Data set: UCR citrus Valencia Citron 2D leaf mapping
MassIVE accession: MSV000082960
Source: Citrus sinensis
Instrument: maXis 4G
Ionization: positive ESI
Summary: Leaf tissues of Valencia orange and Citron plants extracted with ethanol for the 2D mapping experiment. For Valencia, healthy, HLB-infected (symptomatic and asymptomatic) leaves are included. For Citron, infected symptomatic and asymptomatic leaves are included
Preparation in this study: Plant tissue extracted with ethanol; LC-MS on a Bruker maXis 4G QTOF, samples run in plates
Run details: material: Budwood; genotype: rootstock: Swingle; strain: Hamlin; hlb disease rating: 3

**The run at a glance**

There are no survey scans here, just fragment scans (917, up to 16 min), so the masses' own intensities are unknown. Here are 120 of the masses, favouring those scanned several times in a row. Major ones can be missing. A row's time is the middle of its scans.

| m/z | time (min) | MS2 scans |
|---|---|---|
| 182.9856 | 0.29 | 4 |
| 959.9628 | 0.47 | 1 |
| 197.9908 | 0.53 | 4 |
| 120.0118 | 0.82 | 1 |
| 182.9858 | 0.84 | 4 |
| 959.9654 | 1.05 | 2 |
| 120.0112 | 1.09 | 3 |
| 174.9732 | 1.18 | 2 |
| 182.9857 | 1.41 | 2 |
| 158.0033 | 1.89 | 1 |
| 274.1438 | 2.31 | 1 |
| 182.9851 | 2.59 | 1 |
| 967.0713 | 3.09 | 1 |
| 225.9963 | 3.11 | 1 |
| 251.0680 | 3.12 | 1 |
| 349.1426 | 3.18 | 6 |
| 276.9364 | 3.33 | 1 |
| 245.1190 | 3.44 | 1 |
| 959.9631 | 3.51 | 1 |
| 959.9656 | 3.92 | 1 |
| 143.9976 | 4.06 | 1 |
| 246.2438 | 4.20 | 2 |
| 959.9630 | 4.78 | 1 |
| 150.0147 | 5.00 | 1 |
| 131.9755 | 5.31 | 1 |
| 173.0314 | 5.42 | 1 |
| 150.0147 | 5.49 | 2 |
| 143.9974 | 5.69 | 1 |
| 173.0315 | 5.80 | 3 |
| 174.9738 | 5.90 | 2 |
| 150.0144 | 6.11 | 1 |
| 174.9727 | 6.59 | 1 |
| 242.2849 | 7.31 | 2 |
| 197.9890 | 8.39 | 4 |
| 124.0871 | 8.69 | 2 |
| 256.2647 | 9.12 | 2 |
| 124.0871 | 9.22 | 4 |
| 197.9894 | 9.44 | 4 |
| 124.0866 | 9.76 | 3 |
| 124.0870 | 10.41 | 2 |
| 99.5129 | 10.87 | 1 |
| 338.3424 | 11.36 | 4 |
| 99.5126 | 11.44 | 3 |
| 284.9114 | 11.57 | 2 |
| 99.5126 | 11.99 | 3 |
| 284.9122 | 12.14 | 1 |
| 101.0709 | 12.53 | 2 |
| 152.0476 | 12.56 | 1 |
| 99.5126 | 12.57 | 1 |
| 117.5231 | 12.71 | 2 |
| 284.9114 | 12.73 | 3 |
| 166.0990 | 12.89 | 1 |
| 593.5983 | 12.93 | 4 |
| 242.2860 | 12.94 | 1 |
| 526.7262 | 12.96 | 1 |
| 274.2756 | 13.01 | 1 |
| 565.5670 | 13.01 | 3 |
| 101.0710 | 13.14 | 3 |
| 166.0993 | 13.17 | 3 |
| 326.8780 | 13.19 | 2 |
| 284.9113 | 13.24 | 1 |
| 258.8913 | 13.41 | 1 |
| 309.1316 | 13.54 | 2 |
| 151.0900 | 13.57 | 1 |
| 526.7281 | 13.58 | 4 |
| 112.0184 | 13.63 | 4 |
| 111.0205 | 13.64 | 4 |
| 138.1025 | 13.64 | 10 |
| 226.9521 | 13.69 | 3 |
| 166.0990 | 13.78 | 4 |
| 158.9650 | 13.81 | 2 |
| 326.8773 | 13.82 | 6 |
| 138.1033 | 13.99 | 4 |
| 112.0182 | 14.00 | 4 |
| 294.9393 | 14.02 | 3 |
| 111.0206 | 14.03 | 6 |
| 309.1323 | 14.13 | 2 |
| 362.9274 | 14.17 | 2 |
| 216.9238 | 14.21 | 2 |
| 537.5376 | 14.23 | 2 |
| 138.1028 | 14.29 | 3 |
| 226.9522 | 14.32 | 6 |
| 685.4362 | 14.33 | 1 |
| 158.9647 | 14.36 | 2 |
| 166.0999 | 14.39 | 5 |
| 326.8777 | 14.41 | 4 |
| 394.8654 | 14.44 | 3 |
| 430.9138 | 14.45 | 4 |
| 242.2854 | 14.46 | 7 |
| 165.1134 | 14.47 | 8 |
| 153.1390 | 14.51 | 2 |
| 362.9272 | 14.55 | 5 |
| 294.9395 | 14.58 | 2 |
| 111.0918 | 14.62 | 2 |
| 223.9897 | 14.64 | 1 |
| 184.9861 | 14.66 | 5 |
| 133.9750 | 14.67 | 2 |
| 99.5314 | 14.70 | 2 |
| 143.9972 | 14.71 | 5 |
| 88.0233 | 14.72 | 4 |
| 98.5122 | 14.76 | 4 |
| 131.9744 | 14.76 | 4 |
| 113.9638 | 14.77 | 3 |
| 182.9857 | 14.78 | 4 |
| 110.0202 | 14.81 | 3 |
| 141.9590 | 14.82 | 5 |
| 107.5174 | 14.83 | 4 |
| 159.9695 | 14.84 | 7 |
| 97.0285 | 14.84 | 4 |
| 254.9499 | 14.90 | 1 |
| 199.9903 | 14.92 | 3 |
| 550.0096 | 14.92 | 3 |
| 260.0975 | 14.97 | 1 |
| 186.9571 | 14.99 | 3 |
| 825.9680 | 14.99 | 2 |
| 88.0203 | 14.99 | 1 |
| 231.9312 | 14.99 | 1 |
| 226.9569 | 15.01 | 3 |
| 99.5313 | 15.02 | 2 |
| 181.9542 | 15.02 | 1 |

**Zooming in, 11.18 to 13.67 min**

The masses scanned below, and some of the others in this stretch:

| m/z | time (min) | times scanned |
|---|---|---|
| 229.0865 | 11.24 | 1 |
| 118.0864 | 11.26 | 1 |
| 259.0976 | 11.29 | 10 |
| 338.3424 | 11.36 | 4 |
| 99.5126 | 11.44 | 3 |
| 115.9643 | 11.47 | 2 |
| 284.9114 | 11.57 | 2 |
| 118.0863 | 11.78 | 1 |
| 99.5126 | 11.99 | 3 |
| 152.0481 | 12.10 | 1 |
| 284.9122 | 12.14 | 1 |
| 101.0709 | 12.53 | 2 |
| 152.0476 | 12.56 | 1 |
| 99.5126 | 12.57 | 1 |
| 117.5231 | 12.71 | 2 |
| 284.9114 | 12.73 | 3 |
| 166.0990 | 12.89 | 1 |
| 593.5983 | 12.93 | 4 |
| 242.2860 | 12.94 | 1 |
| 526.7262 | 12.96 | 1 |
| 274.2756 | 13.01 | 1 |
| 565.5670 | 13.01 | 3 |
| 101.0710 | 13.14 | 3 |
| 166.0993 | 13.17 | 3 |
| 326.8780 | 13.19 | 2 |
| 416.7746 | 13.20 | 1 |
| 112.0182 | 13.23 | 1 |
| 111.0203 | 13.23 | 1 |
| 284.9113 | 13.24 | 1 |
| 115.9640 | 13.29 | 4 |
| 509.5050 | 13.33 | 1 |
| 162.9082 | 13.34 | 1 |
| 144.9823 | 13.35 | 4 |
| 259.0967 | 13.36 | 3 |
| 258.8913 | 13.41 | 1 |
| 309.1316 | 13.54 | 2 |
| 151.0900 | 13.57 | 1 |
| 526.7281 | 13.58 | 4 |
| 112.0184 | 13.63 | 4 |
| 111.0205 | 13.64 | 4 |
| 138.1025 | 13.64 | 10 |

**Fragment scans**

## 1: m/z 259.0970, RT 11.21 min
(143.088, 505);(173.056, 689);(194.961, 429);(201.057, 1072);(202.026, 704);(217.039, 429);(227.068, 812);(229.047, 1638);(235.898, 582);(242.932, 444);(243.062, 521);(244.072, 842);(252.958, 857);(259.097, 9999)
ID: Best ion formula, uncertain: C15H15O4+.

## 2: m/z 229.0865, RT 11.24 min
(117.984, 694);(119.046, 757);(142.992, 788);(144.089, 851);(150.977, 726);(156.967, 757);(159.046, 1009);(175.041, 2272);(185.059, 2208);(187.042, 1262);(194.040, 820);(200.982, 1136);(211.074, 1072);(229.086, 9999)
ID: Likely formula C14H12O3 ([M+H]+, ion C14H13O3+).

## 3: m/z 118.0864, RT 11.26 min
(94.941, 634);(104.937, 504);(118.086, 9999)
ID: Best ion formula, uncertain: C5H12NO2+.

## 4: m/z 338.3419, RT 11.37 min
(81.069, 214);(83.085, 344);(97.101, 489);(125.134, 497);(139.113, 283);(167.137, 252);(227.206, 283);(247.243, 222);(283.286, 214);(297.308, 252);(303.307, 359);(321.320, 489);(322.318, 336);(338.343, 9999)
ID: Best ion formula, uncertain: C22H44NO+.

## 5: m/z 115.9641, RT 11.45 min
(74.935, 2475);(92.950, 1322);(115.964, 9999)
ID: Likely inorganic or metal-containing ion. A better scan would help confirm this. (p = 0.73)

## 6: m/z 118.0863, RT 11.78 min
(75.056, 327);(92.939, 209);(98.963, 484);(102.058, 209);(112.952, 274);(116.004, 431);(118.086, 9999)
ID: Best ion formula, uncertain: C5H12NO2+.

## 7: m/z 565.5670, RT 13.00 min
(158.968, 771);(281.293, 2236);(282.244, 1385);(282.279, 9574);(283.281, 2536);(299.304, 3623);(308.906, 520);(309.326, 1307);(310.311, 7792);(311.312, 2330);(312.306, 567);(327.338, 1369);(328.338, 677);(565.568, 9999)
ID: Best ion formula, uncertain: C36H73N2O2+. (p = 0.57).
Chance of each structure for C36H72N2O2 [M+H]+:
  N-[2-(hexadecanoylamino)ethyl]octadecanamide, CCCCCCCCCCCCCCCCCC(=O)NCCNC(=O)CCCCCCCCCCCCCCC: 20%
  N-[4-(hexadecanoylamino)butyl]hexadecanamide, CCCCCCCCCCCCCCCC(=O)NCCCCNC(=O)CCCCCCCCCCCCCCC: 9%
  other: 71%
Assigned peaks:
  281.293 = C18H37N2+
  282.244 = C17H32NO2+
  282.279 = C18H36NO+
  299.304 = C18H39N2O+
  309.326 = C20H41N2+
  310.311 = C20H40NO+
  327.338 = C20H43N2O+
  565.568 = C36H73N2O2+ precursor

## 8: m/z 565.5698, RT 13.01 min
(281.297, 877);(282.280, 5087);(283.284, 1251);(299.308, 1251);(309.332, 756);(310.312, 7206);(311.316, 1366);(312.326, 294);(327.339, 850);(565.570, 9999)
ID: [M+H]+ of C36H72N2O2; probably N-[2-(hexadecanoylamino)ethyl]octadecanamide, CCCCCCCCCCCCCCCCCC(=O)NCCNC(=O)CCCCCCCCCCCCCCC or a near isomer. (p = 0.71).
Assigned peaks:
  281.297 = C18H37N2+
  282.280 = C18H36NO+
  299.308 = C18H39N2O+
  310.312 = C20H40NO+
  312.326 = C20H42NO+
  327.339 = C20H43N2O+
  565.570 = C36H73N2O2+ precursor

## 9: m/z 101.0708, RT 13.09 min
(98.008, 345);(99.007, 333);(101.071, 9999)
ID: Best ion formula, uncertain: C4H9N2O+. A better scan would help confirm this.

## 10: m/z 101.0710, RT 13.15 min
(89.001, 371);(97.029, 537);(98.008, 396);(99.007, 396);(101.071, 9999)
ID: Likely formula C4H8N2O ([M+H]+, ion C4H9N2O+).

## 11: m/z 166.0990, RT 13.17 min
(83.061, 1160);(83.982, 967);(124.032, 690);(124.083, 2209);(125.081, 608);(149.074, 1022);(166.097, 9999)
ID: Best ion formula, uncertain: C8H12N3O+. A better scan would help confirm this.

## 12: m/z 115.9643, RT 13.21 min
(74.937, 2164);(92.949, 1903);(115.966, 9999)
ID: Reads as nickel adduct ion (NiC2H4NO+). (p = 0.61)

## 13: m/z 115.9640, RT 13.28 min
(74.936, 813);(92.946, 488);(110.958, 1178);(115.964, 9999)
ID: Likely inorganic or metal-containing ion. A better scan would help confirm this. (p = 0.78)

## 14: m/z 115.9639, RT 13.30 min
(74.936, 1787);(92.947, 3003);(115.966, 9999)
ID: Likely inorganic or metal-containing ion. A better scan would help confirm this. (p = 0.78)

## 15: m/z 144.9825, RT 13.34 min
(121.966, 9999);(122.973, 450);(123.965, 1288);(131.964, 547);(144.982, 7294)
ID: Likely inorganic or metal-containing ion. (p = 0.80)

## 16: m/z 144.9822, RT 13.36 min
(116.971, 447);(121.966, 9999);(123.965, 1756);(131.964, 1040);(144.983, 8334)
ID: Likely inorganic or metal-containing ion. (p = 0.80)

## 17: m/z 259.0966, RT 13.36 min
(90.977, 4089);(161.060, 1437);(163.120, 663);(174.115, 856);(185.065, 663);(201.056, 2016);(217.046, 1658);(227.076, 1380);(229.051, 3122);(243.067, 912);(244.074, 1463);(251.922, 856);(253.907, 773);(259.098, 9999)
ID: Ion formula C15H15O4+; adduct and structure open.

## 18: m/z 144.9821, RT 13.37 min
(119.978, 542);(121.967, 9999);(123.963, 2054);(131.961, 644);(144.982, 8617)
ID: Likely inorganic or metal-containing ion. (p = 0.80)

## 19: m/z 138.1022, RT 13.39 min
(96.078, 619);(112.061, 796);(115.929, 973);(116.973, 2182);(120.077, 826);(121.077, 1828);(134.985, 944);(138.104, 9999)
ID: Ion formula C7H12N3+; adduct and structure open. A better scan would help confirm this.

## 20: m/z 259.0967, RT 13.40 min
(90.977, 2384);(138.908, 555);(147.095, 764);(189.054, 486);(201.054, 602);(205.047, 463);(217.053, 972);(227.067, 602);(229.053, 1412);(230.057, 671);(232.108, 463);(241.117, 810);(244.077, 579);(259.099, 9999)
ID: Best ion formula, uncertain: C15H15O4+.

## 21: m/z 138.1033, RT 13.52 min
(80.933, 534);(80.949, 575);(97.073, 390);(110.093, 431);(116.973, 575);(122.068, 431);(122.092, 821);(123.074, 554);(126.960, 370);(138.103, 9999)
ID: Best ion formula, uncertain: C7H12N3+. A better scan would help confirm this.

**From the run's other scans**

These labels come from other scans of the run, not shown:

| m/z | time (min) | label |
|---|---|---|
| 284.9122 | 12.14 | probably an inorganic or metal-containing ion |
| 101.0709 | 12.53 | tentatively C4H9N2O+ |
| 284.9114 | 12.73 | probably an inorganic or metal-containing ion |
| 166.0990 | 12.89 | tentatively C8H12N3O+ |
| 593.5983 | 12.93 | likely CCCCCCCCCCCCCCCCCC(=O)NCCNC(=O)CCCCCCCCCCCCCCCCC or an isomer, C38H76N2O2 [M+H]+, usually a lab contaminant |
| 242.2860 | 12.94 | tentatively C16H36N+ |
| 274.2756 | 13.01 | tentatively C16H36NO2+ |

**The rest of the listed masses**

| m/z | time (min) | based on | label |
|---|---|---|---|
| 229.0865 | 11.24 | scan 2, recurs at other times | probably C14H12O3 [M+H]+ (perhaps background, or a peak's tail) |
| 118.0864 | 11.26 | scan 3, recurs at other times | tentatively C5H12NO2+ (perhaps background, or a peak's tail) |
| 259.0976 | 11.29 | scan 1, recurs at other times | tentatively C15H15O4+ (perhaps background, or a peak's tail) |
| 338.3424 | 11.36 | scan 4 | tentatively C22H44NO+ |
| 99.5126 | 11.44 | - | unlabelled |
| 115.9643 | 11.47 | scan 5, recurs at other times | probably an inorganic or metal-containing ion (perhaps background, or a peak's tail) |
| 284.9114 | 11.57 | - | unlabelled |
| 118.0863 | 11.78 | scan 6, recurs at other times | tentatively C5H12NO2+ (perhaps background, or a peak's tail) |
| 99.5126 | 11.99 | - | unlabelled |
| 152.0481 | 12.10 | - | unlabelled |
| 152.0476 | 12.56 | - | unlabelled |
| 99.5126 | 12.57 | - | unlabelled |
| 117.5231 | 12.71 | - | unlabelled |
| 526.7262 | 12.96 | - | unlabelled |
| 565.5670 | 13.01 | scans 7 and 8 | likely N-[2-(hexadecanoylamino)ethyl]octadecanamide or an isomer, C36H72N2O2 [M+H]+, usually a lab contaminant |
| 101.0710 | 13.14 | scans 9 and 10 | probably C4H8N2O [M+H]+ |
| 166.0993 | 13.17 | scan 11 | tentatively C8H12N3O+ |
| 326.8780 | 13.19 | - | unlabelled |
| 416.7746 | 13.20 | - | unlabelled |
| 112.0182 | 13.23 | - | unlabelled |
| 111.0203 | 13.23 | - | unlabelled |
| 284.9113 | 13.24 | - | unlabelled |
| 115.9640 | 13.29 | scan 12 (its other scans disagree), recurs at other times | probably a nickel adduct ion (perhaps background, or a peak's tail) |
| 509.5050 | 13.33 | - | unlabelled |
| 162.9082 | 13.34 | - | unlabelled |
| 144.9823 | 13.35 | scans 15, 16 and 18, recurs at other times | probably an inorganic or metal-containing ion (perhaps background, or a peak's tail) |
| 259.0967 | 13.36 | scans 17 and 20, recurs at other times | probably C15H15O4+ (perhaps background, or a peak's tail) |
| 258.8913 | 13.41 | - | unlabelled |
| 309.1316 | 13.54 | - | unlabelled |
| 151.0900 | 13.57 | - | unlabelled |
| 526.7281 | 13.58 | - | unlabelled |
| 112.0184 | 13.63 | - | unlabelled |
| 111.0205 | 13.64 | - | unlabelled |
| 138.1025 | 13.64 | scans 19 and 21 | probably C7H12N3+ |